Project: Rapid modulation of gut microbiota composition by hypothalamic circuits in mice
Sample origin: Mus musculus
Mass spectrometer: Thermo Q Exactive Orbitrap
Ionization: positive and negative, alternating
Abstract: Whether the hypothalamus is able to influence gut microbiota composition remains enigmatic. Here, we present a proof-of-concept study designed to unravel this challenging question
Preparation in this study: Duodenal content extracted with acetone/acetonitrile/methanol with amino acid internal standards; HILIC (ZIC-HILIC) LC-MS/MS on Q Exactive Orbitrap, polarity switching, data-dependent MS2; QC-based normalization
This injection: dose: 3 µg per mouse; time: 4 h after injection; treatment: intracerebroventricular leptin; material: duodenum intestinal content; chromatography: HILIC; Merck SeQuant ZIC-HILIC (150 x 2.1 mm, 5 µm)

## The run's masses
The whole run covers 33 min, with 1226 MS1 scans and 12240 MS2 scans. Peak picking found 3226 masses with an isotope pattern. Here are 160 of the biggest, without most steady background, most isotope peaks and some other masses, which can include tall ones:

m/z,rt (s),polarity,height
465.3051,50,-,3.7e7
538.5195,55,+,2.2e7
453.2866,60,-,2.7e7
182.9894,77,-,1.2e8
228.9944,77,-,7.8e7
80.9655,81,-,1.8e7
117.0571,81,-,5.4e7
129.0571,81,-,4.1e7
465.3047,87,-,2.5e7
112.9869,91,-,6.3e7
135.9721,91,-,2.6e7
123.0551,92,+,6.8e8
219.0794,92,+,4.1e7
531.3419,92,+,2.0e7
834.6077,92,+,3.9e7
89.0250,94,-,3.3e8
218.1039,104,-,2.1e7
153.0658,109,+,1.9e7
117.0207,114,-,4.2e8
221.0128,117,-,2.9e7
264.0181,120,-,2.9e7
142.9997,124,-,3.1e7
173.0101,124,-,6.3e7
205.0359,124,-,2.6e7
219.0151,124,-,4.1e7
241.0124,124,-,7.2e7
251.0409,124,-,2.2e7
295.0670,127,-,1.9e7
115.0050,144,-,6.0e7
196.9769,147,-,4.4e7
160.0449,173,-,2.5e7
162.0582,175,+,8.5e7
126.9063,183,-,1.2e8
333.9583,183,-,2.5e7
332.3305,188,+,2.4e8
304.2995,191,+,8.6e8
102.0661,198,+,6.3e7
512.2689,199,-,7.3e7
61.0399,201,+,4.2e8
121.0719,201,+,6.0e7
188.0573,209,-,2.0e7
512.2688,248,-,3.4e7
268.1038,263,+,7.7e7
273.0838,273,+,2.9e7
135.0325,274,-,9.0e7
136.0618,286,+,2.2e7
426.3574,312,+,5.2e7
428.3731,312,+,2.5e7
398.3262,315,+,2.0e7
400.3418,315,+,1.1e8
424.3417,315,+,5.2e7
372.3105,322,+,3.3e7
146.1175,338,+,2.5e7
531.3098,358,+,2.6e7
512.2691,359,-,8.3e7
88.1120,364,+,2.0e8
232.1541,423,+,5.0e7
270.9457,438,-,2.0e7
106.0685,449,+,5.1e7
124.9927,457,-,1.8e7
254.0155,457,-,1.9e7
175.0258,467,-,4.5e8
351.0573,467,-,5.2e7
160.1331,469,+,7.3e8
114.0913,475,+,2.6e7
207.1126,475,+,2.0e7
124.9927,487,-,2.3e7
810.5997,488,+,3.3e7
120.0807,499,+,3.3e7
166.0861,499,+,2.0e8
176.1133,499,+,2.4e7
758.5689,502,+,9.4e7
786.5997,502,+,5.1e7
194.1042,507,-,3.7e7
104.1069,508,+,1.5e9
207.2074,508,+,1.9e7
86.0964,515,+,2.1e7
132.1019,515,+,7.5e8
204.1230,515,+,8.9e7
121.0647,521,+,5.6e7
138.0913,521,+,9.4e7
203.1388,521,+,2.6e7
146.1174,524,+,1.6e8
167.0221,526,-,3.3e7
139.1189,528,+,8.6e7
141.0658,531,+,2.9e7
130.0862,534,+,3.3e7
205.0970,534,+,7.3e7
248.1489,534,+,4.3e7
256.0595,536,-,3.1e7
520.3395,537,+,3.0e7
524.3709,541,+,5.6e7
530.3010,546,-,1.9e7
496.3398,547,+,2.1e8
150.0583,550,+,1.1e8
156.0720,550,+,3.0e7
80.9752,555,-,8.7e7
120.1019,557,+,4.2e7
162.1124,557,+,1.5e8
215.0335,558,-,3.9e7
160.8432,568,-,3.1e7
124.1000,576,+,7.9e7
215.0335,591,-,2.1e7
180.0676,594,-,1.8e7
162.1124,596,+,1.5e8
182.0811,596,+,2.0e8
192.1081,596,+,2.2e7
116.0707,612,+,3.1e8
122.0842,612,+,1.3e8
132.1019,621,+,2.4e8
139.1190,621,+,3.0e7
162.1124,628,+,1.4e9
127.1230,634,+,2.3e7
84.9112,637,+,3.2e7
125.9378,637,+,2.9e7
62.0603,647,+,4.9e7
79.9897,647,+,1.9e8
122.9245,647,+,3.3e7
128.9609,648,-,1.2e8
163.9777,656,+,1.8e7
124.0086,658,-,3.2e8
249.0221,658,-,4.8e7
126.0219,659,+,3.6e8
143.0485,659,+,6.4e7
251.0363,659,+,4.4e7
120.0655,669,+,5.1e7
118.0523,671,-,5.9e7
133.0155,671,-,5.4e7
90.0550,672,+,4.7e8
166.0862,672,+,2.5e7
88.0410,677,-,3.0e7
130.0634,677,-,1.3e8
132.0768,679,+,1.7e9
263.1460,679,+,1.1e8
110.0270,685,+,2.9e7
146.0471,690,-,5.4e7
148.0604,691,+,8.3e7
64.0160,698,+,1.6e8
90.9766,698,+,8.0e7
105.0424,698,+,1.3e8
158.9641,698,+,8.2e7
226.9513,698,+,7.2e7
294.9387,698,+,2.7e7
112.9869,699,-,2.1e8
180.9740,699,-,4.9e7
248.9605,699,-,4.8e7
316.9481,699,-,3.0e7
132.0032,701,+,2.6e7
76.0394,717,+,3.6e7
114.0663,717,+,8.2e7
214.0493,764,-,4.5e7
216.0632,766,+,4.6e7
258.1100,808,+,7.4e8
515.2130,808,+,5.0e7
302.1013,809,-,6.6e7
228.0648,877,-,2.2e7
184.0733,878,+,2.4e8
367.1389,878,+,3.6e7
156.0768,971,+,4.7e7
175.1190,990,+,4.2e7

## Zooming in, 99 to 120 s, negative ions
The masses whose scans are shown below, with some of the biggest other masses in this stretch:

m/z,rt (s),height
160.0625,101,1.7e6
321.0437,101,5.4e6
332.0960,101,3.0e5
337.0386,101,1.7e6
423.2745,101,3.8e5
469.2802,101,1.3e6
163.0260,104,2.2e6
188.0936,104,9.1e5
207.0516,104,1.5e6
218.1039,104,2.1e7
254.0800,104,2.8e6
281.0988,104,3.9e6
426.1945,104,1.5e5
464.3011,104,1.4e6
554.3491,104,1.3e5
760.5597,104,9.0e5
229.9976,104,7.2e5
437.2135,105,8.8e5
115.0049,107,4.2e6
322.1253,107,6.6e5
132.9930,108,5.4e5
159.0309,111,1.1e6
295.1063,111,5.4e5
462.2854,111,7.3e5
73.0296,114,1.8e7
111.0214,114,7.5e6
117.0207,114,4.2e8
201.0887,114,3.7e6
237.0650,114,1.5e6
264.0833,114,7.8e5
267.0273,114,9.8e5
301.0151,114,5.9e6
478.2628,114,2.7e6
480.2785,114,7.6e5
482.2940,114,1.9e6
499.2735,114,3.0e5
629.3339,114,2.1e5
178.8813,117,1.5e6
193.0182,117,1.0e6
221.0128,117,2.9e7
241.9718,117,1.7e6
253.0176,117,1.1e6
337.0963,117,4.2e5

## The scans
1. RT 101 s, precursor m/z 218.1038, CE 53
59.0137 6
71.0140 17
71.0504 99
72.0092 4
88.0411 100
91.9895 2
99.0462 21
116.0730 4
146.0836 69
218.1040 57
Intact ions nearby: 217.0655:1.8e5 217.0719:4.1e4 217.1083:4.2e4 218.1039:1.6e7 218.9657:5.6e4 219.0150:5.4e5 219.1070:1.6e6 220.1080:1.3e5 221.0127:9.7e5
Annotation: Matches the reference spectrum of pantothenic acid. Formula C9H17NO5, ion [M-H]-, structure CC(C)(CO)C(O)C(=O)NCCC(=O)O.
Peak formulas, by exact mass: 218.1040: precursor | 99.0462: C5H7O2- | 88.0411: C3H6NO2- | 72.0092: C2H2NO2- | 71.0504: C4H7O- from *C(C)(C)CO | 71.0140: C3H3O2- | 59.0137: C2H3O2- acetate or sugar cross-ring ion

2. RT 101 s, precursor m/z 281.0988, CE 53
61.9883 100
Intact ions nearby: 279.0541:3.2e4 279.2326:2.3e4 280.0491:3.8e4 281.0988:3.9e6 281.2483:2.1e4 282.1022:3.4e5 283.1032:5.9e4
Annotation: Comes out with scan 1, and the two masses fit one molecule, C9H17NO5, as [M-H]- there and [M+NO3]- here. So this ion is probably C9H17N2O8-.

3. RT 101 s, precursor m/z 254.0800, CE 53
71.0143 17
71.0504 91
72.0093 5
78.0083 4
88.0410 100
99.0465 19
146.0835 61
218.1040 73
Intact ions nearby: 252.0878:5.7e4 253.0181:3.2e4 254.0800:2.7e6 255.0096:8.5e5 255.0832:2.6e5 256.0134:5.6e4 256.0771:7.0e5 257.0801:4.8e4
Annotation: Comes out with scan 1, and together they fit one molecule, C9H17NO5, as [M-H]- there and [M+Cl]- here. [M+Cl]- of C9H17NO5, probably pantothenic acid, CC(C)(CO)C(O)C(=O)NCCC(=O)O. (p = 0.86). Likely class: Organooxygen compounds.
Peak formulas, by exact mass: 218.1040: C9H16NO5- (HCl lost) | 88.0410: C3H6NO2- | 72.0093: C2H2NO2- | 71.0504: C4H7O- from *C(C)(C)CO | 71.0143: C3H3O2-
Ranked candidates for C9H17NO5 [M+Cl]-: pantothenic acid, CC(C)(CO)C(O)C(=O)NCCC(=O)O (0.86) | not listed (0.14)

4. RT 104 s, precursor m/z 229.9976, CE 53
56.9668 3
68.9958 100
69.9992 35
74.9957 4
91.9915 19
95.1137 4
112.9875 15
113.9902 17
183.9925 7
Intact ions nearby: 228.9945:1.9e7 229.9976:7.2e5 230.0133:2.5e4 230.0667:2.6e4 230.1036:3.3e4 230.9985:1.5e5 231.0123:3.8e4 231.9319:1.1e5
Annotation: Best ion formula, uncertain: C4H3F6O4-. The selected precursor is its M+1 isotope peak. (p = 0.84)

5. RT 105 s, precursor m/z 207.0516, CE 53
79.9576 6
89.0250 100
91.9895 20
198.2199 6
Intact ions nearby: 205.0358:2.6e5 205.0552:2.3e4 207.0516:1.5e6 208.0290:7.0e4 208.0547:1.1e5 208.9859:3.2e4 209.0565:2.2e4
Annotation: Likely formula C7H12O7 ([M-H]-, ion C7H11O7-). A better scan would help confirm this. (p = 0.76).
Peak formulas, by exact mass: 89.0250: C3H5O3-
Ranked candidates for C6H10O5 [M+HCOO]-: Diethyl pyrocarbonate, CCOC(=O)OC(=O)OCC (0.10) | not listed (0.90)

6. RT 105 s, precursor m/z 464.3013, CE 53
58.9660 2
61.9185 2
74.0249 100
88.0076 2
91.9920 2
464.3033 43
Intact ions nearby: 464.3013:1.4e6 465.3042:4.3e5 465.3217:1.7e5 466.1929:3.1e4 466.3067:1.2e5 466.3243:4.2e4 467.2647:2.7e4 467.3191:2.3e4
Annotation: Likely formula C26H43NO6 ([M-H]-, ion C26H42NO6-). (p = 0.86). Likely class: Steroids and steroid derivatives.
Peak formulas, by exact mass: 464.3033: precursor | 74.0249: C2H4NO2-
Ranked candidates for C26H43NO6 [M-H]-: CC(CCC(=O)NCC(=O)O)C1CCC2C3CC(O)C4CC(O)CCC4(C)C3CC(O)C12C (0.24) | glycohyocholic acid, CC(CCC(=O)NCC(=O)O)C1CCC2C3C(O)C(O)C4CC(O)CCC4(C)C3CCC12C (0.11) | CC(CCC(=O)NCC(=O)O)C1CCC2C3(O)CCC4CC(O)CCC4(C)C3CC(O)C12C (0.06) | CC(CCC(=O)O)C1CCC2C3C(O)CC4CC(OC(=O)CN)CCC4(C)C3CC(O)C12C (0.05) | glycocholic acid, CC(CCC(=O)NCC(=O)O)C1CCC2C3C(O)CC4CC(O)CCC4(C)C3CC(O)C12C (0.05) | not listed (0.49)

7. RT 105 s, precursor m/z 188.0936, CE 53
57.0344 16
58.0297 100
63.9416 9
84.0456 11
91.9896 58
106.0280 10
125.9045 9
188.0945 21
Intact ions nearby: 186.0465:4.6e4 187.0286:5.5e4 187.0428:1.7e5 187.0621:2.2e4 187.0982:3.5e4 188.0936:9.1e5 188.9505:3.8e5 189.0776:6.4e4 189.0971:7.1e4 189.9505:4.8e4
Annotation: Low-mass fragments fit 84.0456 C4H6NO-, 58.0297 C2H4NO-, 57.0344 C3H5O-. Formula: undetermined. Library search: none.

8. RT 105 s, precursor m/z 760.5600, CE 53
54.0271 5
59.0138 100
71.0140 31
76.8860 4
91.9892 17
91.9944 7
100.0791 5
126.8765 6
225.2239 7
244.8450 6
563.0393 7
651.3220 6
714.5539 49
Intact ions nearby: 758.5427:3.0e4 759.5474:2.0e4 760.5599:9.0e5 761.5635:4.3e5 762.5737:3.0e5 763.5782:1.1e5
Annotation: Neutral losses: CH2O2 to 714.5539. Low-mass fragments fit 71.0140 C3H3O2-, 59.0138 C2H3O2-. Formula: undetermined. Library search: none.

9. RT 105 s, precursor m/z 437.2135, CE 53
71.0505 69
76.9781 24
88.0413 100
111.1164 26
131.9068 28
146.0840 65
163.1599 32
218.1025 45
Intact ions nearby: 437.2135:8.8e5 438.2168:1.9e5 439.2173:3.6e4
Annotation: Best ion formula, uncertain: C18H33N2O10-. A better scan would help confirm this.

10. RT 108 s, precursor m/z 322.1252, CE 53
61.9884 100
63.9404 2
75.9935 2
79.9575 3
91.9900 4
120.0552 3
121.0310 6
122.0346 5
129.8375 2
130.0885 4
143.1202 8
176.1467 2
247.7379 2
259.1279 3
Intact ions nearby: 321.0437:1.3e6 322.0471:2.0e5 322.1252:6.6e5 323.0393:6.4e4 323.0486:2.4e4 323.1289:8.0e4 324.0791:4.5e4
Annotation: Tentative formulas, best first: C11H20N3O8- 0.36. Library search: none.

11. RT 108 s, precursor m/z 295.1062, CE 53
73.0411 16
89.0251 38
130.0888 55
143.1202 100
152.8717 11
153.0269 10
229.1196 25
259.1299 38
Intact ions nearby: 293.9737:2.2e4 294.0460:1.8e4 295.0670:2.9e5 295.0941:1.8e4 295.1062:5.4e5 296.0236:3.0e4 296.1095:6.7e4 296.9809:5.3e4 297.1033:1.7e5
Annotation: Likely formula C11H20N2O5 ([M+Cl]-, ion C11H20ClN2O5-).

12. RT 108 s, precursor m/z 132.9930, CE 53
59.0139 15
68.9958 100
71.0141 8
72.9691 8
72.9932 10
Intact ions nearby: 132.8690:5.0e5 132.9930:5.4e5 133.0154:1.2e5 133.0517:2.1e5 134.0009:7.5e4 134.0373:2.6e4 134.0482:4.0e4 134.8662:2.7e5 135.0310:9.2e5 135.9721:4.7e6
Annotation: Low-mass fragments fit 71.0141 C3H3O2-, 59.0139 C2H3O2-. Formula: undetermined. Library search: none. The spectrum may be mixed.

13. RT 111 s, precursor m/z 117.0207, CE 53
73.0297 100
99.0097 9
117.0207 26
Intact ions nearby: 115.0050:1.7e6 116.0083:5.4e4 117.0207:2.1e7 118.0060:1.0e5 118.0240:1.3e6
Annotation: Likely inorganic or metal-containing ion. A better scan would help confirm this. (p = 0.78)

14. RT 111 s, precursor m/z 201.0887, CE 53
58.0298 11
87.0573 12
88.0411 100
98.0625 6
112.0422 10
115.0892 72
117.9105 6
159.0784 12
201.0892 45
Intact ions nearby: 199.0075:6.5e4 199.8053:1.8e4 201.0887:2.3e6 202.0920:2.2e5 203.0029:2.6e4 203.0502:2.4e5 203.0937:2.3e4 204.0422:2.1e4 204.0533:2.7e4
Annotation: [M-H]- of C8H14N2O4; probably 2-[[(2S)-2-acetamidopropanoyl]amino]propanoic acid, CC(=O)NC(C)C(=O)NC(C)C(=O)O or a near isomer. (p = 0.72). Likely class: Carboxylic acids and derivatives.
Peak formulas, by exact mass: 201.0892: precursor | 159.0784: C6H11N2O3- (C2H2O lost) | 88.0411: C3H6NO2- | 87.0573: C3H7N2O- | 58.0298: C2H4NO-

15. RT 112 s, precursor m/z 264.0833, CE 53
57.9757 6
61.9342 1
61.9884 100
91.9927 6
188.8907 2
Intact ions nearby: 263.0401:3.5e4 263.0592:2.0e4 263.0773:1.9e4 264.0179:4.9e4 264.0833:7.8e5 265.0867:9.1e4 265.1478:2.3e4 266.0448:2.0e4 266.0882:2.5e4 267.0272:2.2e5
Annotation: Best ion formula, uncertain: C8H14N3O7-. A better scan would help confirm this. (p = 0.90)

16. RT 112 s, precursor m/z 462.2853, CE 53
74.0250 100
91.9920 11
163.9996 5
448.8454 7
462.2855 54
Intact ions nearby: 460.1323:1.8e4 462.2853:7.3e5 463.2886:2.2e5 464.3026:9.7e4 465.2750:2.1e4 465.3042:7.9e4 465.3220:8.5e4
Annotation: Likely formula C26H41NO6 ([M-H]-, ion C26H40NO6-). (p = 0.75).
Peak formulas, by exact mass: 462.2855: precursor | 74.0250: C2H4NO2-

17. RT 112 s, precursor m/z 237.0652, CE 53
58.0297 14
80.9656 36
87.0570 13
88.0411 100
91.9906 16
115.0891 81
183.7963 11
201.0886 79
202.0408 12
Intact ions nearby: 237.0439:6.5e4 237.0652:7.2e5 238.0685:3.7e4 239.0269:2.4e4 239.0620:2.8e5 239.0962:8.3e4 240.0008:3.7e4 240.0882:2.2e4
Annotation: Comes out with scan 14, and together they fit one molecule, C8H14N2O4, as [M-H]- there and [M+Cl]- here. [M+Cl]- of C8H14N2O4; probably 2-[[(2S)-2-acetamidopropanoyl]amino]propanoic acid, CC(=O)NC(C)C(=O)NC(C)C(=O)O or a near isomer. (p = 0.72).
Peak formulas, by exact mass: 201.0886: C8H13N2O4- (HCl lost) | 91.9906: C2H3ClNO- | 88.0411: C3H6NO2- | 87.0570: C3H7N2O- | 58.0297: C2H4NO-

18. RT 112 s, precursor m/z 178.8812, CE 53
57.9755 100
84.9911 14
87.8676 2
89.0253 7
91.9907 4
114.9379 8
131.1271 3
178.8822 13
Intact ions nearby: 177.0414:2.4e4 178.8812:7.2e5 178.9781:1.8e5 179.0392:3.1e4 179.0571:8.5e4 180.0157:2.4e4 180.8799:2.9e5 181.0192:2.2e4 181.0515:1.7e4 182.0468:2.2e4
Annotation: Likely inorganic or metal-containing ion. (p = 0.80)

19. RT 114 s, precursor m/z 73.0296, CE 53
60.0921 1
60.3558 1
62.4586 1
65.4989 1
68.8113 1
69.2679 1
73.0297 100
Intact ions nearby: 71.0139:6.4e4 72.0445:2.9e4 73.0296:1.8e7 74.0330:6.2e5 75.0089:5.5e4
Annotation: Best ion formula, uncertain: C3H5O2-. A better scan would help confirm this.

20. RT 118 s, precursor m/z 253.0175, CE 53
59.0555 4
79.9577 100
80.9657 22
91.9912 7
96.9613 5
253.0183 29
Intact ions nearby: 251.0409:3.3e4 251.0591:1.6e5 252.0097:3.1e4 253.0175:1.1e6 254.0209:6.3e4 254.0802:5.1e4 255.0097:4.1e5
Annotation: Likely formula C11H10O5S ([M-H]-, ion C11H9O5S-). (p = 0.98).
Peak formulas, by exact mass: 253.0183: precursor | 80.9657: HO3S-
Ranked candidates for C11H10O5S [M-H]-: menadione sulfonic acid, CC1(S(=O)(=O)O)CC(=O)c2ccccc2C1=O (0.21) | not listed (0.79)

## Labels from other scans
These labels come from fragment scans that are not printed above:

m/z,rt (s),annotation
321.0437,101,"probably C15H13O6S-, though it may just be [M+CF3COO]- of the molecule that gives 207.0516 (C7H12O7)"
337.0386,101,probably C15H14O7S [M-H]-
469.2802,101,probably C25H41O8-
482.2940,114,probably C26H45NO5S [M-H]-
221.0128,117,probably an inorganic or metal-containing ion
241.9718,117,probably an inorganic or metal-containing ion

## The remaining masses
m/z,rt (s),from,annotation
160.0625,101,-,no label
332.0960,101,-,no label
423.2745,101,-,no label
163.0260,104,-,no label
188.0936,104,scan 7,no label
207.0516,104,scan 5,probably C7H12O7 [M-H]-
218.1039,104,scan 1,"putatively pantothenic acid, C9H17NO5 [M-H]-"
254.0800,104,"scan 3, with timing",probably [M+Cl]- of the molecule that gives 218.1039 (putatively pantothenic acid)
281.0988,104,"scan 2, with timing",probably [M+NO3]- of the molecule that gives 218.1039 (putatively pantothenic acid)
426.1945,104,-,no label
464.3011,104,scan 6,probably C26H43NO6 [M-H]-
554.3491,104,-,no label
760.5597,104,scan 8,no label
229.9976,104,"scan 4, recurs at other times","perhaps an isotope peak of C4H3F6O4- (perhaps background, or a peak's tail)"
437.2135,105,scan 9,tentatively C18H33N2O10-
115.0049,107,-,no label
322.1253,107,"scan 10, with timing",probably [M+NO3]- of the molecule that gives 295.1063 (C11H20N2O5)
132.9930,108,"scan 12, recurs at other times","no label (perhaps background, or a peak's tail)"
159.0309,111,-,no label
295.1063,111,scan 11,probably C11H20N2O5 [M+Cl]-
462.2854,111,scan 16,probably C26H41NO6 [M-H]-
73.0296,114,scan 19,tentatively C3H5O2-
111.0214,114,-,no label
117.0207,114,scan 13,probably an inorganic or metal-containing ion
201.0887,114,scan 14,"likely 2-[[(2S)-2-acetamidopropanoyl]amino]propanoic acid or an isomer, C8H14N2O4 [M-H]-"
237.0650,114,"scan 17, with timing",probably [M+Cl]- of the molecule that gives 201.0887 (C8H14N2O4)
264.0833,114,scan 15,tentatively C8H14N3O7-
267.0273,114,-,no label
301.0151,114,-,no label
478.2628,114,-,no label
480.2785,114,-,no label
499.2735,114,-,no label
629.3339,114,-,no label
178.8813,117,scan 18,probably an inorganic or metal-containing ion
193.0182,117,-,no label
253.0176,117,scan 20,probably C11H10O5S [M-H]-
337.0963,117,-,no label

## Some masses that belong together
- At 104 s, 3 masses probably come from one molecule, putatively pantothenic acid (C9H17NO5): 218.1039 [M-H]-, 254.0800 [M+Cl]- and 281.0988 [M+NO3]-.
- At 111 s, 2 masses probably come from one molecule, C11H20N2O5: 295.1063 [M+Cl]- and 322.1253 [M+NO3]-.
- At 114 s, 2 masses probably come from one molecule, likely 2-[[(2S)-2-acetamidopropanoyl]amino]propanoic acid or an isomer (C8H14N2O4): 201.0887 [M-H]- and 237.0650 [M+Cl]-.